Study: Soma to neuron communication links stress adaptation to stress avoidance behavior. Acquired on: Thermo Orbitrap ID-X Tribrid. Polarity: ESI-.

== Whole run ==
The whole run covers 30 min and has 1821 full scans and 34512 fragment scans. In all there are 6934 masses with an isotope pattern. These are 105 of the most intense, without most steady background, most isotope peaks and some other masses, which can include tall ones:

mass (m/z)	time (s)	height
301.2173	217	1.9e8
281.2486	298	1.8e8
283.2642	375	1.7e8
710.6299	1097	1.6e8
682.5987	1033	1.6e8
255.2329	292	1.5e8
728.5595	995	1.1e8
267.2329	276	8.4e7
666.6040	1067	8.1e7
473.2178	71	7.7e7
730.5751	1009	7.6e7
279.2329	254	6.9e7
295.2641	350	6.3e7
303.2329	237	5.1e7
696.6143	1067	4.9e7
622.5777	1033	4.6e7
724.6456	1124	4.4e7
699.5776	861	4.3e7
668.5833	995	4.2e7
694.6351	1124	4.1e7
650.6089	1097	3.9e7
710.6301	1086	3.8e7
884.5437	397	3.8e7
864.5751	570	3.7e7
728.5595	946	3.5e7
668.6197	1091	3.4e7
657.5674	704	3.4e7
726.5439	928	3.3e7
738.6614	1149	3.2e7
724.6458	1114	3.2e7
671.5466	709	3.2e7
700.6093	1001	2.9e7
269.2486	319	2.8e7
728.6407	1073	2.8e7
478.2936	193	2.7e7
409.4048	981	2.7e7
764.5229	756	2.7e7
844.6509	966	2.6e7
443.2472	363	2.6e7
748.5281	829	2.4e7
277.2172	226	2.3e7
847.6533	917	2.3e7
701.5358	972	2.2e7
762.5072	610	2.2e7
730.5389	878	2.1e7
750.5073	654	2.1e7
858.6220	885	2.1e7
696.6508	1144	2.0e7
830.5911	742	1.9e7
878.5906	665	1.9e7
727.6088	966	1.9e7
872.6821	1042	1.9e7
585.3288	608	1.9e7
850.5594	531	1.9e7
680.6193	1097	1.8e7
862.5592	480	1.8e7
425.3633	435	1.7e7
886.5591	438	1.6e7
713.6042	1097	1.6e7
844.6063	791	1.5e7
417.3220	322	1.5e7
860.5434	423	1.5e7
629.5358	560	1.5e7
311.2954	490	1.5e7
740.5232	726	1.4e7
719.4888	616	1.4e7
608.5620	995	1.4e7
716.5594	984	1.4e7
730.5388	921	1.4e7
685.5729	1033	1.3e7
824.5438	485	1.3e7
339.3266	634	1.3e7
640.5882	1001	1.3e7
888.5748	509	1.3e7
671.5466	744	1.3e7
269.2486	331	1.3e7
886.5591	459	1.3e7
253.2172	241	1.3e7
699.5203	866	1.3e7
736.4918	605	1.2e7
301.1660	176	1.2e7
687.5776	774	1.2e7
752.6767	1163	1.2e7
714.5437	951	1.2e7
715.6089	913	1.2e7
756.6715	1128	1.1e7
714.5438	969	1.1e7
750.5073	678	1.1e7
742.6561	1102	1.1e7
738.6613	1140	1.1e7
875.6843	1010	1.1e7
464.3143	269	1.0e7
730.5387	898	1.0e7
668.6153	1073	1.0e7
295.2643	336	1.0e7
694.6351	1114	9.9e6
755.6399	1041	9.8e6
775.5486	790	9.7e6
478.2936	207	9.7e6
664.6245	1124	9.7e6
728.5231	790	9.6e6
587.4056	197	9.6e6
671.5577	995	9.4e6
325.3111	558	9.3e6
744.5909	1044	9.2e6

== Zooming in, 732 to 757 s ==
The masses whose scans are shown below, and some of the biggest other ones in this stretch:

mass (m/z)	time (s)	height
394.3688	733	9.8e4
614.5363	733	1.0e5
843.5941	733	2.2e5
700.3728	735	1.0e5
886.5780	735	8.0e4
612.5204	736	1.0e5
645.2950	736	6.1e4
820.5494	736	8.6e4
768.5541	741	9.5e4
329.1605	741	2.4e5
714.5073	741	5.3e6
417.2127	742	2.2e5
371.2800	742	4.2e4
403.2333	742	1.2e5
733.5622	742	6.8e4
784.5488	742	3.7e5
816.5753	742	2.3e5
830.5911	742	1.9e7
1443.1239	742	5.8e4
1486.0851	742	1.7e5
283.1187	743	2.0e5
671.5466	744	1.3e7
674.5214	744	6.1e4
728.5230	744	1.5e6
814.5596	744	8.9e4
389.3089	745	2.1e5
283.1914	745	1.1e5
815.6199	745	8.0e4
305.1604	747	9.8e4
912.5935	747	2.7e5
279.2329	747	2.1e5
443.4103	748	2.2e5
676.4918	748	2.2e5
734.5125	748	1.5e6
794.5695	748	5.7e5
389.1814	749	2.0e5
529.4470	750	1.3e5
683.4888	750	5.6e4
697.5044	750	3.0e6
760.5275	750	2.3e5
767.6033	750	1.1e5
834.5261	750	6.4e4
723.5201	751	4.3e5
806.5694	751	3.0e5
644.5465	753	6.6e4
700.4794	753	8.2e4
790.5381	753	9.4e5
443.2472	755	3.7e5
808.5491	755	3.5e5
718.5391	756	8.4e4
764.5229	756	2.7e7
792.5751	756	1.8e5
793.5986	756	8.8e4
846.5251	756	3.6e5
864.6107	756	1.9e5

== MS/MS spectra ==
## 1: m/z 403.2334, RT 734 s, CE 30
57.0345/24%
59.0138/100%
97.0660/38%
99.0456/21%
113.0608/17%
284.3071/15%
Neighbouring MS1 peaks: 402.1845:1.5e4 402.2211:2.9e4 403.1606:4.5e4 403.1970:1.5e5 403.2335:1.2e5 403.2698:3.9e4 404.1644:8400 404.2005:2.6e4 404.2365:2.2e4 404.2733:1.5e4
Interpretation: Ion formula C20H35O8-; adduct and structure open.
Fragment ions:
113.0608 C6H9O2-
99.0456 C5H7O2-
97.0660 C6H9O-
59.0138 C2H3O2-
57.0345 C3H5O-

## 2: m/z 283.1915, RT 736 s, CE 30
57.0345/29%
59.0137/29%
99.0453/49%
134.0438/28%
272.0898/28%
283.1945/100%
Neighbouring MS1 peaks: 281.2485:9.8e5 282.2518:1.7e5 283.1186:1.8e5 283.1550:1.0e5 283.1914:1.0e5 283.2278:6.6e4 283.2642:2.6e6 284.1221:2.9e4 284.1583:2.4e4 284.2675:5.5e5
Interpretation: Ion formula C16H27O4-; adduct and structure open.
Fragment ions:
283.1945 C16H27O4- precursor
99.0453 C5H7O2- loss of C11H20O2
59.0137 C2H3O2-
57.0345 C3H5O-

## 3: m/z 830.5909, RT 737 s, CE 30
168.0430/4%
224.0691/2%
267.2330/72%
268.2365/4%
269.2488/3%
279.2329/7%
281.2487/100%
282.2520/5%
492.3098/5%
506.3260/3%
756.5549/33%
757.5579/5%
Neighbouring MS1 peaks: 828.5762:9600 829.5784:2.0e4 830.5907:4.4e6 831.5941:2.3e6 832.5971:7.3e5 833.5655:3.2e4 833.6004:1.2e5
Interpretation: Level 3: PC 17:1_18:1 | C43H82NO8P | [M+CH3COO]-. Chain lengths come from the fragments; sn-positions and double-bond positions are open.
Fragment ions:
756.5549 C42H79NO8P- loss of C3H6O2
492.3098 C24H47NO7P-
281.2487 C18H33O2-
279.2329 C18H31O2-
267.2330 C17H31O2-

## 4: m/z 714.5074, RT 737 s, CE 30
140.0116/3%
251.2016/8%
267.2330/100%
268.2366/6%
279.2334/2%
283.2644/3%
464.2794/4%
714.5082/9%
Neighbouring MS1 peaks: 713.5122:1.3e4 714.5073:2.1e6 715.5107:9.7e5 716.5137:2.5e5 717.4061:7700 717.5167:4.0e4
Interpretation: Lipid: PE 17:1_17:1 (C39H74NO8P, [M-H]-).
Fragment ions:
714.5082 C39H73NO8P- precursor
267.2330 C17H31O2-
251.2016 C16H27O2-

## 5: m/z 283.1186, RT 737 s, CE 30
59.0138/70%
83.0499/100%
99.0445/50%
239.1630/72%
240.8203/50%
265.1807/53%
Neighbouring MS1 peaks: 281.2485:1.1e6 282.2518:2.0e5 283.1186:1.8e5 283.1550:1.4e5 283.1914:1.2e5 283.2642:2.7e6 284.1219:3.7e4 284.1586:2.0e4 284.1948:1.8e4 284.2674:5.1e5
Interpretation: Ion formula C14H19O6-; adduct and structure open.
Fragment ions:
99.0445 C5H7O2- loss of C9H12O4
83.0499 C5H7O-
59.0138 C2H3O2-

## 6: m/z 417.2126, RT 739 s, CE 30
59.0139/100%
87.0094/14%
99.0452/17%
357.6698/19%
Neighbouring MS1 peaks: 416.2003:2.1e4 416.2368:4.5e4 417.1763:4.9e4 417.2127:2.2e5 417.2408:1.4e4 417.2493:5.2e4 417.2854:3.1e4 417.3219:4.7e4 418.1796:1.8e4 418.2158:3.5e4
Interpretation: Ion formula C20H33O9-; adduct and structure open.
Fragment ions:
99.0452 C5H7O2-
87.0094 C3H3O3-
59.0139 C2H3O2-

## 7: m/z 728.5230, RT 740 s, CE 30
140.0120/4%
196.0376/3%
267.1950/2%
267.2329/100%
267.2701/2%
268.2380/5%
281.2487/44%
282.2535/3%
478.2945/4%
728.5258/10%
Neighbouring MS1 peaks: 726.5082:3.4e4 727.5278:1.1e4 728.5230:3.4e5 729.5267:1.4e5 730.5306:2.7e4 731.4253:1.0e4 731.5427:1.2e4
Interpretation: The fragments point to phosphatidylethanolamine: PE 17:1_18:1, C40H76NO8P, [M-H]-.
Fragment ions:
728.5258 C40H75NO8P- precursor
281.2487 C18H33O2-
267.2329 C17H31O2-

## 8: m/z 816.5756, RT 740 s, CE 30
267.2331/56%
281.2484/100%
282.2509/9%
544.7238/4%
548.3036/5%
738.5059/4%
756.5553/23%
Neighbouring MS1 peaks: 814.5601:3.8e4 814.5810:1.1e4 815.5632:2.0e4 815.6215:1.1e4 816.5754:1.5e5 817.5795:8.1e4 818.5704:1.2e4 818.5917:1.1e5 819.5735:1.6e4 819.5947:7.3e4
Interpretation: Level 3: PC 17:1_18:1 | C43H82NO8P | [M+HCOO]-.
Fragment ions:
756.5553 C42H79NO8P- loss of C2H4O2
281.2484 C18H33O2-
267.2331 C17H31O2-

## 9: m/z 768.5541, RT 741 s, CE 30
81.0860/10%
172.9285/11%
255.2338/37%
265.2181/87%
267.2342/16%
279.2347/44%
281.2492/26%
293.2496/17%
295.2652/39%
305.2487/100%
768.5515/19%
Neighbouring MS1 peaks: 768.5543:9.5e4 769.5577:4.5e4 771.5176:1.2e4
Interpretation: Likely the lipid PE 38:3 (C43H80NO8P, [M-H]-).
Fragment ions:
768.5515 C43H79NO8P- precursor
305.2487 C20H33O2-
295.2652 C19H35O2-
281.2492 C18H33O2-
265.2181 C17H29O2-
255.2338 C16H31O2-

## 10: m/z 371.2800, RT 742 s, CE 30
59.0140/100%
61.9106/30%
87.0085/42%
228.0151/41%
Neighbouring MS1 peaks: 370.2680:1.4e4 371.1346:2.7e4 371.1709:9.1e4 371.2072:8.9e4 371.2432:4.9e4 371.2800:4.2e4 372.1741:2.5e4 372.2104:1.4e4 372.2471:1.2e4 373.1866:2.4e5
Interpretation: Ion formula C21H39O5-; adduct and structure open.
Fragment ions:
87.0085 C3H3O3-
59.0140 C2H3O2-

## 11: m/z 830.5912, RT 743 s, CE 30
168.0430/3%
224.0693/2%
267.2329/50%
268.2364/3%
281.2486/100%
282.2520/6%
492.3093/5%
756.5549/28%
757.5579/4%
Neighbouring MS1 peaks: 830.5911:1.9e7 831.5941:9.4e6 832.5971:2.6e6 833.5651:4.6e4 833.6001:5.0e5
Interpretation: Fragments are those of a phosphatidylcholine. Mass fits PC 17:1_18:1, C43H82NO8P, as [M+CH3COO]-.
Fragment ions:
756.5549 C42H79NO8P- loss of C3H6O2
492.3093 C24H47NO7P-
281.2486 C18H33O2-
267.2329 C17H31O2-

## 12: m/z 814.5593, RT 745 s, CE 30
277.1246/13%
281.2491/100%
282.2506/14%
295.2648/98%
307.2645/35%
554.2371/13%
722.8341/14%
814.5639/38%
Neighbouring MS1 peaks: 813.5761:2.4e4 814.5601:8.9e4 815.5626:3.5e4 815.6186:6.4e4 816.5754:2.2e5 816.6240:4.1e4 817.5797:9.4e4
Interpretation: Ion formula probably C44H81NO10P-.
Fragment ions:
814.5639 C44H81NO10P- precursor
307.2645 C20H35O2-
295.2648 C19H35O2-
281.2491 C18H33O2-

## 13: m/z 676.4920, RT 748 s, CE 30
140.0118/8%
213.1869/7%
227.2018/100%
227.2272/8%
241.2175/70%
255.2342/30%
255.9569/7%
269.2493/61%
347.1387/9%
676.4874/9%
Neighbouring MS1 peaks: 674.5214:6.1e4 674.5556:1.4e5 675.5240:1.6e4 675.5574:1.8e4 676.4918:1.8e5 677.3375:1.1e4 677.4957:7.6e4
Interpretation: Fragments are those of a phosphatidylethanolamine. Mass fits PE 31:0, C36H72NO8P, as [M-H]-. Only the total of carbons and double bonds is known.
Fragment ions:
676.4874 C36H71NO8P- precursor
269.2493 C17H33O2-
241.2175 C15H29O2-
227.2018 C14H27O2-
213.1869 C13H25O2-
140.0118 C2H7NO4P-

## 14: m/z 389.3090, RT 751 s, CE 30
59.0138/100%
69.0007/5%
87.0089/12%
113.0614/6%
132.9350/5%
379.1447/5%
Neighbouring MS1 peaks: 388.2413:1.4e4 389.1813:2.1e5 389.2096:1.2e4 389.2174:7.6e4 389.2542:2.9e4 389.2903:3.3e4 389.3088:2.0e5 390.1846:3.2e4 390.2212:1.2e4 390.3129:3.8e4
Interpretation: Ranked ion formulas (unconfirmed): C22H45O3S- 0.45. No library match. The spectrum may be mixed.

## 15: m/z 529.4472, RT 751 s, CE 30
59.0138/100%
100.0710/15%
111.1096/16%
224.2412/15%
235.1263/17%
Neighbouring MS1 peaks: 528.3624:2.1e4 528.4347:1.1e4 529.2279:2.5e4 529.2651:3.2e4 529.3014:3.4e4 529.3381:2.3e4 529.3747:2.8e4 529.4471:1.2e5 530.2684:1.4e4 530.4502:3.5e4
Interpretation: Ranked ion formulas (unconfirmed): C31H61O6- 0.40. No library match. The spectrum may be mixed.

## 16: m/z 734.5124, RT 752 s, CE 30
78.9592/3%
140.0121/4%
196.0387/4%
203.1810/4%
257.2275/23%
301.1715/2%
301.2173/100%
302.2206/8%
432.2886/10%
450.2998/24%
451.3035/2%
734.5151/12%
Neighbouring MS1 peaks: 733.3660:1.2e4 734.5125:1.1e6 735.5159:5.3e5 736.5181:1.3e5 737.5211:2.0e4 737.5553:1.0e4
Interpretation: Ion formula probably C42H73NO7P-.
Fragment ions:
734.5151 C42H73NO7P- precursor
450.2998 C22H45NO6P-
432.2886 C22H43NO5P-
301.2173 C20H29O2-
257.2275 C19H29-
196.0387 C5H11NO5P-
140.0121 C2H7NO4P-

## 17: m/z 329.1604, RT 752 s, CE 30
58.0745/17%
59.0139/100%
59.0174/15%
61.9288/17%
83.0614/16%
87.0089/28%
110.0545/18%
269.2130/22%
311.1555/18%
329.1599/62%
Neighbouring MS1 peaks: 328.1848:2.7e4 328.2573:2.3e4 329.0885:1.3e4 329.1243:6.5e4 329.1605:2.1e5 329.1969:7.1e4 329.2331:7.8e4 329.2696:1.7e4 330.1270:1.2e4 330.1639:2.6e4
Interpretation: Ion formula probably C16H25O7-. A better scan would help confirm this. The spectrum may be mixed.
Fragment ions:
329.1599 C16H25O7- precursor
87.0089 C3H3O3-
59.0139 C2H3O2-

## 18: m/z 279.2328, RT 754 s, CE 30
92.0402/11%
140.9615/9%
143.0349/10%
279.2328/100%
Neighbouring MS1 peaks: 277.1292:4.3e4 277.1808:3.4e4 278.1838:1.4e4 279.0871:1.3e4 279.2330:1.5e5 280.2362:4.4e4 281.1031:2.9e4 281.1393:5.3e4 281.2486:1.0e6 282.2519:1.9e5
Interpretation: Ion formula probably C18H31O2-. A better scan would help confirm this.

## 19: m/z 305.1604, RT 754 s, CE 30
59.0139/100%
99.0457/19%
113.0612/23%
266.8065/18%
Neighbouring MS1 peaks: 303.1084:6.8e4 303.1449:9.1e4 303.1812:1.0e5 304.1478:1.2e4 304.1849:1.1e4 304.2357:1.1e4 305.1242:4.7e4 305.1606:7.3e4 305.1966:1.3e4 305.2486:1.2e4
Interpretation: Ion formula probably C14H25O7-.
Fragment ions:
113.0612 C6H9O2- loss of C8H16O5
99.0457 C5H7O2-
59.0139 C2H3O2-

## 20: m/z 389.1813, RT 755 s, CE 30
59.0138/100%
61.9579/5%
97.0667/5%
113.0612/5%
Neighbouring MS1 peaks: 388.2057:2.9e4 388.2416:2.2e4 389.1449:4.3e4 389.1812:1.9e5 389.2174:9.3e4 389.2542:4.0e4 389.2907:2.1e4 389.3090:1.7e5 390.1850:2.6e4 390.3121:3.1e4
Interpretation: Ion formula C18H29O9-; adduct and structure open.
Fragment ions:
113.0612 C6H9O2-
97.0667 C6H9O-
59.0138 C2H3O2-

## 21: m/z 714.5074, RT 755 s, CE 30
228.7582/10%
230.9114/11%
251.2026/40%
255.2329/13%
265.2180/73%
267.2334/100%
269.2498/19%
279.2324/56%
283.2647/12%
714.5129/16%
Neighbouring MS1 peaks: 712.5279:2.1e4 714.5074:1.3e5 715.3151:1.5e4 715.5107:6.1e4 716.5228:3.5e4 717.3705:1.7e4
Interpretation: C39H73NO8P-; most likely C39H74NO8P as [M-H]-. No structure assigned.
Fragment ions:
714.5129 C39H73NO8P- precursor
283.2647 C18H35O2-
279.2324 C18H31O2-
267.2334 C17H31O2-
265.2180 C17H29O2-
255.2329 C16H31O2-
251.2026 C16H27O2-

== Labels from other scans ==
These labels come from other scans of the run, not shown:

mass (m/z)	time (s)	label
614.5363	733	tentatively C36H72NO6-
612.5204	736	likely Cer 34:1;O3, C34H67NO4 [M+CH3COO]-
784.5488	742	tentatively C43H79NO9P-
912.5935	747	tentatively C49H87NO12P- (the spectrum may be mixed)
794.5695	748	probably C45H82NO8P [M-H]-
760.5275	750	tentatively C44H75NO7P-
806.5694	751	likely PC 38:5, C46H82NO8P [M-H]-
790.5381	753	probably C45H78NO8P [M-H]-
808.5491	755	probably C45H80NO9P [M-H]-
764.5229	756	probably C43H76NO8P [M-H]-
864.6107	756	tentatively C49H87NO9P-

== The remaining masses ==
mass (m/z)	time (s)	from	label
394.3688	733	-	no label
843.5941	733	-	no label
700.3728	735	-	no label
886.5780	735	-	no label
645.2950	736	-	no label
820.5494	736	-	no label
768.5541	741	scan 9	likely PE 38:3, C43H80NO8P [M-H]-
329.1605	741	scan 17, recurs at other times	tentatively C16H25O7- (the spectrum may be mixed) (perhaps background, or a peak's tail)
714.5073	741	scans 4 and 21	PE 17:1_17:1, C39H74NO8P [M-H]-
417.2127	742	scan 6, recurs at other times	C20H33O9- (perhaps background, or a peak's tail)
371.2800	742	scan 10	C21H39O5-
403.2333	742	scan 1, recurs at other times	C20H35O8- (perhaps background, or a peak's tail)
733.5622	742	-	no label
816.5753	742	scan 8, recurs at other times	PC 17:1_18:1, C43H82NO8P [M+HCOO]- (perhaps background, or a peak's tail)
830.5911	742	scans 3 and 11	PC 17:1_18:1, C43H82NO8P [M+CH3COO]-
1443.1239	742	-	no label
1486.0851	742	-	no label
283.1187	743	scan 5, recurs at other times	C14H19O6- (perhaps background, or a peak's tail)
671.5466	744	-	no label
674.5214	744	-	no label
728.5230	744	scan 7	PE 17:1_18:1, C40H76NO8P [M-H]-
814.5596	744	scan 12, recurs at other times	tentatively C44H81NO10P- (perhaps background, or a peak's tail)
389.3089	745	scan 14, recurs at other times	no label (perhaps background, or a peak's tail)
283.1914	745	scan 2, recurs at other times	C16H27O4- (perhaps background, or a peak's tail)
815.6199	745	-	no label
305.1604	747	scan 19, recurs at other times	tentatively C14H25O7- (perhaps background, or a peak's tail)
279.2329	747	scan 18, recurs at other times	tentatively C18H31O2- (perhaps background, or a peak's tail)
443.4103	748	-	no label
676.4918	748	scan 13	PE 31:0, C36H72NO8P [M-H]-
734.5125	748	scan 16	tentatively C42H73NO7P-
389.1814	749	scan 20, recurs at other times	C18H29O9- (perhaps background, or a peak's tail)
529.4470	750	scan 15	no label
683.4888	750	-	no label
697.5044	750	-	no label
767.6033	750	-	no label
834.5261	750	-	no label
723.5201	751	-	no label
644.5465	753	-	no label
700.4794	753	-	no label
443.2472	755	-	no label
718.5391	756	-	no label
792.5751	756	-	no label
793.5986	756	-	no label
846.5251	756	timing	probably [M-H+CH3COONa]- of the molecule that gives 764.5229 (C43H76NO8P)

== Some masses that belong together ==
- At 756 s, 2 masses probably come from one molecule, C43H76NO8P: 764.5229 [M-H]- and 846.5251 [M-H+CH3COONa]-.